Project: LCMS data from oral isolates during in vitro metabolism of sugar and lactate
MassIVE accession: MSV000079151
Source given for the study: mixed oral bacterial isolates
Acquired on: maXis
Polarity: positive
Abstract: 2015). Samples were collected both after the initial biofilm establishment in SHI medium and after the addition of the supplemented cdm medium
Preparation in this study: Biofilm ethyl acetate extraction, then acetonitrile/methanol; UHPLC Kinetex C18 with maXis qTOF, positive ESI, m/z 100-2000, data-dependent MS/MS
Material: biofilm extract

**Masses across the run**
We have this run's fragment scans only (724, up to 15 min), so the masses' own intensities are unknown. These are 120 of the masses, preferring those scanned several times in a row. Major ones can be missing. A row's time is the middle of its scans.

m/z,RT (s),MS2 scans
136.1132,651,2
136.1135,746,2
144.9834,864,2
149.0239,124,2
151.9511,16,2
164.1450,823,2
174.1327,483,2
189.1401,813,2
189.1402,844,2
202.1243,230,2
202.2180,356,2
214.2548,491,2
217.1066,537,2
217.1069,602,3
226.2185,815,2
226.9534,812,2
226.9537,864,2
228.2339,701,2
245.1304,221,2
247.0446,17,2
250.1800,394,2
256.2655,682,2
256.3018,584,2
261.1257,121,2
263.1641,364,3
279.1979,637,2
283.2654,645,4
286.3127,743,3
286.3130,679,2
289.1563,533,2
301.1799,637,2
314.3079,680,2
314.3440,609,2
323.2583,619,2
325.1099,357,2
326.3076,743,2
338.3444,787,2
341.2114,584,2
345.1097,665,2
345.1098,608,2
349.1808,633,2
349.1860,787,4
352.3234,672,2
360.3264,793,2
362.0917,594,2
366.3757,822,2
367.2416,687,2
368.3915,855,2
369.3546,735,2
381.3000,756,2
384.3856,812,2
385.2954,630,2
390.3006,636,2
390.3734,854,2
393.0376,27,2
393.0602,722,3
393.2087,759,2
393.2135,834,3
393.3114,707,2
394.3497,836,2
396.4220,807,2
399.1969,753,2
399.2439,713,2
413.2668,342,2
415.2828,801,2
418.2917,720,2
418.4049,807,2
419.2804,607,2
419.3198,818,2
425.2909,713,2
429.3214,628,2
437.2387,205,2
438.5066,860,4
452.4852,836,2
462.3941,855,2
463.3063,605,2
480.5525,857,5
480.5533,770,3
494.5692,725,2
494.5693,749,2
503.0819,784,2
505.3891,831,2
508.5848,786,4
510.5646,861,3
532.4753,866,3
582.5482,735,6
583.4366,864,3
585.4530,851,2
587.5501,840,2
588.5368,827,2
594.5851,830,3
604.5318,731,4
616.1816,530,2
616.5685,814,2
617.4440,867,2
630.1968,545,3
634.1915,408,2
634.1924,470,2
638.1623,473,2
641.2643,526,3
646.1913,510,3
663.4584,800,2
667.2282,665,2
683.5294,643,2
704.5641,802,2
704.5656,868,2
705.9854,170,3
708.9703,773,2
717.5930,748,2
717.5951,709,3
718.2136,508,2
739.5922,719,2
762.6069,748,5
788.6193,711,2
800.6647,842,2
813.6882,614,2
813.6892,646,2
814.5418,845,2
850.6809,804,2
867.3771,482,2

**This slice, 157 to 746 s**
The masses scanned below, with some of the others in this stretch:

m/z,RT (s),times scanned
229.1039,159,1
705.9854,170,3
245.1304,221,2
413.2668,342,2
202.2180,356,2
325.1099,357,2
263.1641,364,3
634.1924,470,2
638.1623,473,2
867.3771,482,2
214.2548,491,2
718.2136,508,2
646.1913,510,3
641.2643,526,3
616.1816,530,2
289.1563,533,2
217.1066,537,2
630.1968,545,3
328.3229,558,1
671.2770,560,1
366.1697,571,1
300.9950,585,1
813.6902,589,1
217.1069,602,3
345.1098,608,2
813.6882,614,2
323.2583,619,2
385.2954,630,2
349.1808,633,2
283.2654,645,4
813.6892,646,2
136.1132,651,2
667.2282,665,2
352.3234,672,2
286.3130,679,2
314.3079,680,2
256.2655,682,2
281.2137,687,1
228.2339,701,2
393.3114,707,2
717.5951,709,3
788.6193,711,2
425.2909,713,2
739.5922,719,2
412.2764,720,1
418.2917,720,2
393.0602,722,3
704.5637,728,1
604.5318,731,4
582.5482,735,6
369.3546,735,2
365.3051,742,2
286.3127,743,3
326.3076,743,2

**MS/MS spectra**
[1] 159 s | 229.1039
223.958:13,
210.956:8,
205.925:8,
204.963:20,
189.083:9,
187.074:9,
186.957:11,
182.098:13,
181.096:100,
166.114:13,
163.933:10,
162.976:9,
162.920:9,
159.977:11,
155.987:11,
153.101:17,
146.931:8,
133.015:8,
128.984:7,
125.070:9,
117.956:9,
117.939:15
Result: Ion C10H17N2O2S+, likely [M+H]+ of C10H16N2O2S; structure open. A better scan would help confirm this.
Structure candidates for C10H16N2O2S [M+H]+, most likely first: cyclo(methionylpropyl), CSCCC1NC(=O)C2CCCN2C1=O (31%); other (69%)
Peak formulas, by exact mass: 181.096 = C9H13N2O2+ loss of CH4S; 153.101 = C8H13N2O+ loss of C2H4OS; 125.070 = C6H9N2O+

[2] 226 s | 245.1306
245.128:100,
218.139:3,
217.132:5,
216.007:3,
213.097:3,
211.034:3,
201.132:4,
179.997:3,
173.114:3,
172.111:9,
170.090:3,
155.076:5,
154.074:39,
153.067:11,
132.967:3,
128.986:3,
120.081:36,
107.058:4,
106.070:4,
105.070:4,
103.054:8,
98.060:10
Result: Composition C14H17N2O2+; not identified further. Class: Carboxylic acids and derivatives.
Structure candidates, most likely first: cyclo(L-Phe-D-Pro), O=C1NC(Cc2ccccc2)C(=O)N2CCCC12 as [M+H]+ (24%); Prolylyphenylalanine, O=C(O)C(Cc1ccccc1)NC(=O)C1CCCN1 as [M+H-H2O]+ (4%); other (72%)
Peak formulas, by exact mass: 245.128 = C14H17N2O2+ precursor; 217.132 = C13H17N2O+ loss of CO; 172.111 = C12H14N+ loss of C2H3NO2; 153.067 = C7H9N2O2+ loss of C7H8; 120.081 = C8H10N+; 105.070 = C8H9+; 103.054 = C8H7+; 98.060 = C5H8NO+

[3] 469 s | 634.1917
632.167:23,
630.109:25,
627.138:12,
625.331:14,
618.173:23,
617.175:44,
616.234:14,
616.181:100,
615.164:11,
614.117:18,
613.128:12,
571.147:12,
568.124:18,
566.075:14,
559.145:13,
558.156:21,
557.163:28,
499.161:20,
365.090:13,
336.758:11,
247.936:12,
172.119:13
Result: Ion C28H35ClF2NO11+; neutral C28H34ClF2NO11, RDBE 11; structure open.
Peak formulas, by exact mass: 616.181 = C28H33ClF2NO10+ loss of H2O; 571.147 = C27H30ClF2O9+ loss of CH5NO2

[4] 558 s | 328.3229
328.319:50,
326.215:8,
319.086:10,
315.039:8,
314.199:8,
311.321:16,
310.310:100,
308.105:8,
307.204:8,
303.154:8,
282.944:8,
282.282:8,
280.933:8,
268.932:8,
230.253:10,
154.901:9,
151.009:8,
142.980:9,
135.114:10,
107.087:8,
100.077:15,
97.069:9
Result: Composition C20H42NO2+; not identified further.
Peak formulas, by exact mass: 328.319 = C20H42NO2+ precursor; 310.310 = C20H40NO+ loss of H2O; 282.282 = C18H36NO+ loss of C2H6O; 107.087 = C8H11+; 100.077 = C5H10NO+

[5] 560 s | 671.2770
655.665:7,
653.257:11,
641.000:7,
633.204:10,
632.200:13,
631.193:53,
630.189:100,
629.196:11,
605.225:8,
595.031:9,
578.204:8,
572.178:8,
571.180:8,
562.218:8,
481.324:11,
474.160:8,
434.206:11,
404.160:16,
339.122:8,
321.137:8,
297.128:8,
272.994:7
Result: Losses from the precursor: H2O to 653.257. Formula: undetermined. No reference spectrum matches.

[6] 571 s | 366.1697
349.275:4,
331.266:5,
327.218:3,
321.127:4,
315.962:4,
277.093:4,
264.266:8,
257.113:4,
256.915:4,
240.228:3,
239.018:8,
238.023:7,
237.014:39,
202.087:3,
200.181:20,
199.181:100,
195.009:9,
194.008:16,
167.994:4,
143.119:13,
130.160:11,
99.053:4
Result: Ion C18H28N3OS2+, likely [M+H]+ of C18H27N3OS2; structure open. Class: Benzothiazoles.
Peak formulas, by exact mass: 237.014 = C10H9N2OS2+; 199.181 = C11H23N2O+; 194.008 = C9H8NS2+; 167.994 = C7H6NS2+; 143.119 = C7H15N2O+; 130.160 = C8H20N+

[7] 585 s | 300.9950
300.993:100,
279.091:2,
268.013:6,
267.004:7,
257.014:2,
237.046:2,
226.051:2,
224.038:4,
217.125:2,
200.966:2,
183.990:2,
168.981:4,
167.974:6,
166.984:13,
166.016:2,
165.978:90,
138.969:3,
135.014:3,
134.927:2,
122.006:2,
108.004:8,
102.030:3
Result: Ion C14H9N2S3+, likely [M+H]+ of C14H8N2S3; structure open.
Structure candidates for C14H8N2S3 [M+H]+, most likely first: 2-(1,3-benzothiazol-2-ylsulfanyl)-1,3-benzothiazole, c1ccc2sc(Sc3nc4ccccc4s3)nc2c1 (35%); 1-isothiocyanato-4-(4-isothiocyanatophenyl)sulfanylbenzene, S=C=Nc1ccc(Sc2ccc(N=C=S)cc2)cc1 (6%); other (59%)
Peak formulas, by exact mass: 300.993 = C14H9N2S3+ precursor; 165.978 = C7H4NS2+

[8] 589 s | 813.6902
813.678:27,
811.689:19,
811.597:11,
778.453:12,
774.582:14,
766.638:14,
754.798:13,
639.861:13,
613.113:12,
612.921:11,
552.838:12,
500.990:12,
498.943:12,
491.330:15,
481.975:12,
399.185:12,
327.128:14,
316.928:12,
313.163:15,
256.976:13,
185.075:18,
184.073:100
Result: Level 3: SM 42:2;O2 | C47H93N2O6P | [M+H]+.
Peak formulas, by exact mass: 813.678 = C47H94N2O6P+ precursor; 766.638 = C46H89NO5P+ loss of CH5NO

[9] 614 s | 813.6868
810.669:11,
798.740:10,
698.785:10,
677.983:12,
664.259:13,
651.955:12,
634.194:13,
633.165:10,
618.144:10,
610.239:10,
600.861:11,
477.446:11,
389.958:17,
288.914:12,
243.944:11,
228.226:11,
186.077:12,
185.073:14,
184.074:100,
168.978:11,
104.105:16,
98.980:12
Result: SM 42:2;O2, C47H93N2O6P, [M+H]+; sphingomyelin by its class-specific fragments.
Peak formulas, by exact mass: 477.446 = C28H62O3P+; 104.105 = C5H14NO+

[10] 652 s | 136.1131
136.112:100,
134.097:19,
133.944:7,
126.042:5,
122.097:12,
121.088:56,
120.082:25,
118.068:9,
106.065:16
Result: Composition C9H14N+; not identified further. Class: Pyridines and derivatives.
Peak formulas, by exact mass: 136.112 = C9H14N+ precursor; 122.097 = C8H12N+ loss of CH2; 120.082 = C8H10N+ loss of CH4; 106.065 = C7H8N+ loss of C2H6

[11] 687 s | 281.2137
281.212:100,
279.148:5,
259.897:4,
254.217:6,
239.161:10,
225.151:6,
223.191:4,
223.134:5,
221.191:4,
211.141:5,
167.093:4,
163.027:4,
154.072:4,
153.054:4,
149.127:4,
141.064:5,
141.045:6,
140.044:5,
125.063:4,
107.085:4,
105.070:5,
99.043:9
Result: Losses from the precursor: C4H8 to 225.151, C2H4O2 to 221.191. Formula: undetermined. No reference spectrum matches.

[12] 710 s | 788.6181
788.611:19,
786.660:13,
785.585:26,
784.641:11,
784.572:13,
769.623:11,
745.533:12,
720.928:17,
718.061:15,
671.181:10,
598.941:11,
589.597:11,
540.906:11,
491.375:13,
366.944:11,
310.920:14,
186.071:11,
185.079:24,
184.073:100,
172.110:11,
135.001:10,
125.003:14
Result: Lipid: PC 36:1 (C44H86NO8P, [M+H]+).
Peak formulas, by exact mass: 788.611 = C44H87NO8P+ precursor; 589.597 = C40H77O2+; 172.110 = C12H14N+

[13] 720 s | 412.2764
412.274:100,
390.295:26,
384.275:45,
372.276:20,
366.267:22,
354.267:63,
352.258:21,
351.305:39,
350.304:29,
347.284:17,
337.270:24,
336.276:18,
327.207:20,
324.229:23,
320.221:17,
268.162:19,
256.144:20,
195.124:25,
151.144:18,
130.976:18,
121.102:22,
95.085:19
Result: Losses from the precursor: CH2O2 to 366.267. Fragments with one fitting formula: 121.102 C9H13+. Formula: undetermined. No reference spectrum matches.

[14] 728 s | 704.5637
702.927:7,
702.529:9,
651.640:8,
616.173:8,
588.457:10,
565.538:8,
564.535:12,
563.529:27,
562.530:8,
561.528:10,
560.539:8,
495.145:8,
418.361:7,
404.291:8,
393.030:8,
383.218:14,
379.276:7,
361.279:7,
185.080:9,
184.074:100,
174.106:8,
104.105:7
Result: ether phosphatidylcholine; PC O-31:1; C39H78NO7P; [M+H]+.
Peak formulas, by exact mass: 588.457 = C36H63NO3P+; 564.535 = C36H70NO3+; 562.530 = C33H73NO3P+; 561.528 = C37H69O3+; 560.539 = C37H70NO2+; 404.291 = C21H43NO4P+; 104.105 = C5H14NO+

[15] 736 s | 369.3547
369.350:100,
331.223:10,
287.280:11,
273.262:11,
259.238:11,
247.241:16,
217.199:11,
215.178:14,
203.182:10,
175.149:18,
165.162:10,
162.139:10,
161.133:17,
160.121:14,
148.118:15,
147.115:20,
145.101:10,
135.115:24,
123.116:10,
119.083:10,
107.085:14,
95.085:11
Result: Ion formula probably C27H45+.
Peak formulas, by exact mass: 369.350 = C27H45+ precursor; 247.241 = C18H31+; 215.178 = C16H23+; 175.149 = C13H19+; 165.162 = C12H21+; 161.133 = C12H17+; 147.115 = C11H15+; 145.101 = C11H13+; 135.115 = C10H15+; 123.116 = C9H15+; 119.083 = C9H11+; 107.085 = C8H11+; 95.085 = C7H11+

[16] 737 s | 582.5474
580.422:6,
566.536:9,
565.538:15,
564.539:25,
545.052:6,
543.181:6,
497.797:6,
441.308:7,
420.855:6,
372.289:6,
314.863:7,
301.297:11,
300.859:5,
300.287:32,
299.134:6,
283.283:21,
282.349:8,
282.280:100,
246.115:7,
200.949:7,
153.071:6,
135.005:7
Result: Ion C36H72NO4+, likely [M+H]+ of C36H71NO4; structure open.
Peak formulas, by exact mass: 564.539 = C36H70NO3+ loss of H2O; 300.287 = C18H38NO2+; 282.280 = C18H36NO+

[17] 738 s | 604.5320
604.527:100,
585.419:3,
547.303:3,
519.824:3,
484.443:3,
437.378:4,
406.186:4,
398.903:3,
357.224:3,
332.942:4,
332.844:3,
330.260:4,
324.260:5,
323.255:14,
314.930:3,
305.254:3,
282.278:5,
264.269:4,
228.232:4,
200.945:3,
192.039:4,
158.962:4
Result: Comes out with scan 16, and together they fit one molecule, C36H71NO4, as [M+H]+ there and [M+Na]+ here. The ion is then C36H71NNaO4+.

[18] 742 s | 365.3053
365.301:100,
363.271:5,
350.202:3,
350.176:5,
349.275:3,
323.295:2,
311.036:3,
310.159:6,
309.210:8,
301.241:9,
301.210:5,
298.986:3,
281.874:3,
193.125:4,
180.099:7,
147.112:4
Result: Ion formula probably C21H42NaO3+. This ion alone may not settle the call.

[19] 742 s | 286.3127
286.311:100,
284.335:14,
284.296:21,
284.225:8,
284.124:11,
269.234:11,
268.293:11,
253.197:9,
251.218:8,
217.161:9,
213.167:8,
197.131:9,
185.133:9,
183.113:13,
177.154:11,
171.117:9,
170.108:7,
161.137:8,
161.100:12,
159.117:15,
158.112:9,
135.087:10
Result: Ion formula probably C18H40NO+. A better scan would help confirm this.

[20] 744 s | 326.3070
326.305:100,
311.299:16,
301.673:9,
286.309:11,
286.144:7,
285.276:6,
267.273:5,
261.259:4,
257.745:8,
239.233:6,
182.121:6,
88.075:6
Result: Ion formula probably C20H40NO2+.

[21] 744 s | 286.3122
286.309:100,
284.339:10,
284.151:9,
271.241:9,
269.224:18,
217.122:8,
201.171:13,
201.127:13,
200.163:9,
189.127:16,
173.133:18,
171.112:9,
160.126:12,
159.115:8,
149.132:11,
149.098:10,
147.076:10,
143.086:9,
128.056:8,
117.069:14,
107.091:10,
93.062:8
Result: Ion formula probably C18H40NO+. A better scan would help confirm this.

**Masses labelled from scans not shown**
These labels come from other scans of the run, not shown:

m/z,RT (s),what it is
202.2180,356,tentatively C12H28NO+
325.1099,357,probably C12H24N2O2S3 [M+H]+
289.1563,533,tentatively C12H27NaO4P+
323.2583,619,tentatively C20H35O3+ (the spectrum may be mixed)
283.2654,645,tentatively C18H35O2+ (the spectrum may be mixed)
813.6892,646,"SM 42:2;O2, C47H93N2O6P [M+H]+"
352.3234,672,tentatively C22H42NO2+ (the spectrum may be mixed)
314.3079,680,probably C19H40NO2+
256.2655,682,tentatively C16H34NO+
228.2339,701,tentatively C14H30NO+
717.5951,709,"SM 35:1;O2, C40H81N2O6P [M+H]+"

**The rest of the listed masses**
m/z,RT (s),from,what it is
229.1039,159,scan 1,probably C10H16N2O2S [M+H]+
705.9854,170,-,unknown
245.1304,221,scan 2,C14H17N2O2+
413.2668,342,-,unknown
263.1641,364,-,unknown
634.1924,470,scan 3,C28H35ClF2NO11+
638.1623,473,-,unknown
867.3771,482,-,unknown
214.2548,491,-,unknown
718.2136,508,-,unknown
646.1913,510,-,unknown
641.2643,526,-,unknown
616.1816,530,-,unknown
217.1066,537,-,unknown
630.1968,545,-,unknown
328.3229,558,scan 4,C20H42NO2+
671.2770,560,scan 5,unknown
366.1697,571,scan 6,probably C18H27N3OS2 [M+H]+
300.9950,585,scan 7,probably C14H8N2S3 [M+H]+
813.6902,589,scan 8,"SM 42:2;O2, C47H93N2O6P [M+H]+"
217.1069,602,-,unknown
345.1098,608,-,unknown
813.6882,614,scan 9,"SM 42:2;O2, C47H93N2O6P [M+H]+"
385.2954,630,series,"likely an ethoxylated polymer, in a series 44.026 Da apart in neutral mass"
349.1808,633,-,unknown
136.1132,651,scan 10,C9H14N+
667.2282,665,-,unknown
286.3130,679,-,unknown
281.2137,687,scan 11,unknown
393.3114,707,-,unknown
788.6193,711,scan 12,"PC 36:1, C44H86NO8P [M+H]+"
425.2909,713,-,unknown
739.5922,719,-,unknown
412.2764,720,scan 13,unknown
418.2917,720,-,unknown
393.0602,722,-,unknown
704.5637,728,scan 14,"PC O-31:1, C39H78NO7P [M+H]+"
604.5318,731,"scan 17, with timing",probably [M+Na]+ of the molecule that gives 582.5482 (C36H71NO4)
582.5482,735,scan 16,probably C36H71NO4 [M+H]+
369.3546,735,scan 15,tentatively C27H45+
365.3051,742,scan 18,tentatively C21H42NaO3+
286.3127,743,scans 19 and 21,tentatively C18H40NO+
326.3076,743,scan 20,tentatively C20H40NO2+

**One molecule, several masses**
- At 735 s, 2 masses probably come from one molecule, C36H71NO4: 582.5482 [M+H]+ and 604.5318 [M+Na]+.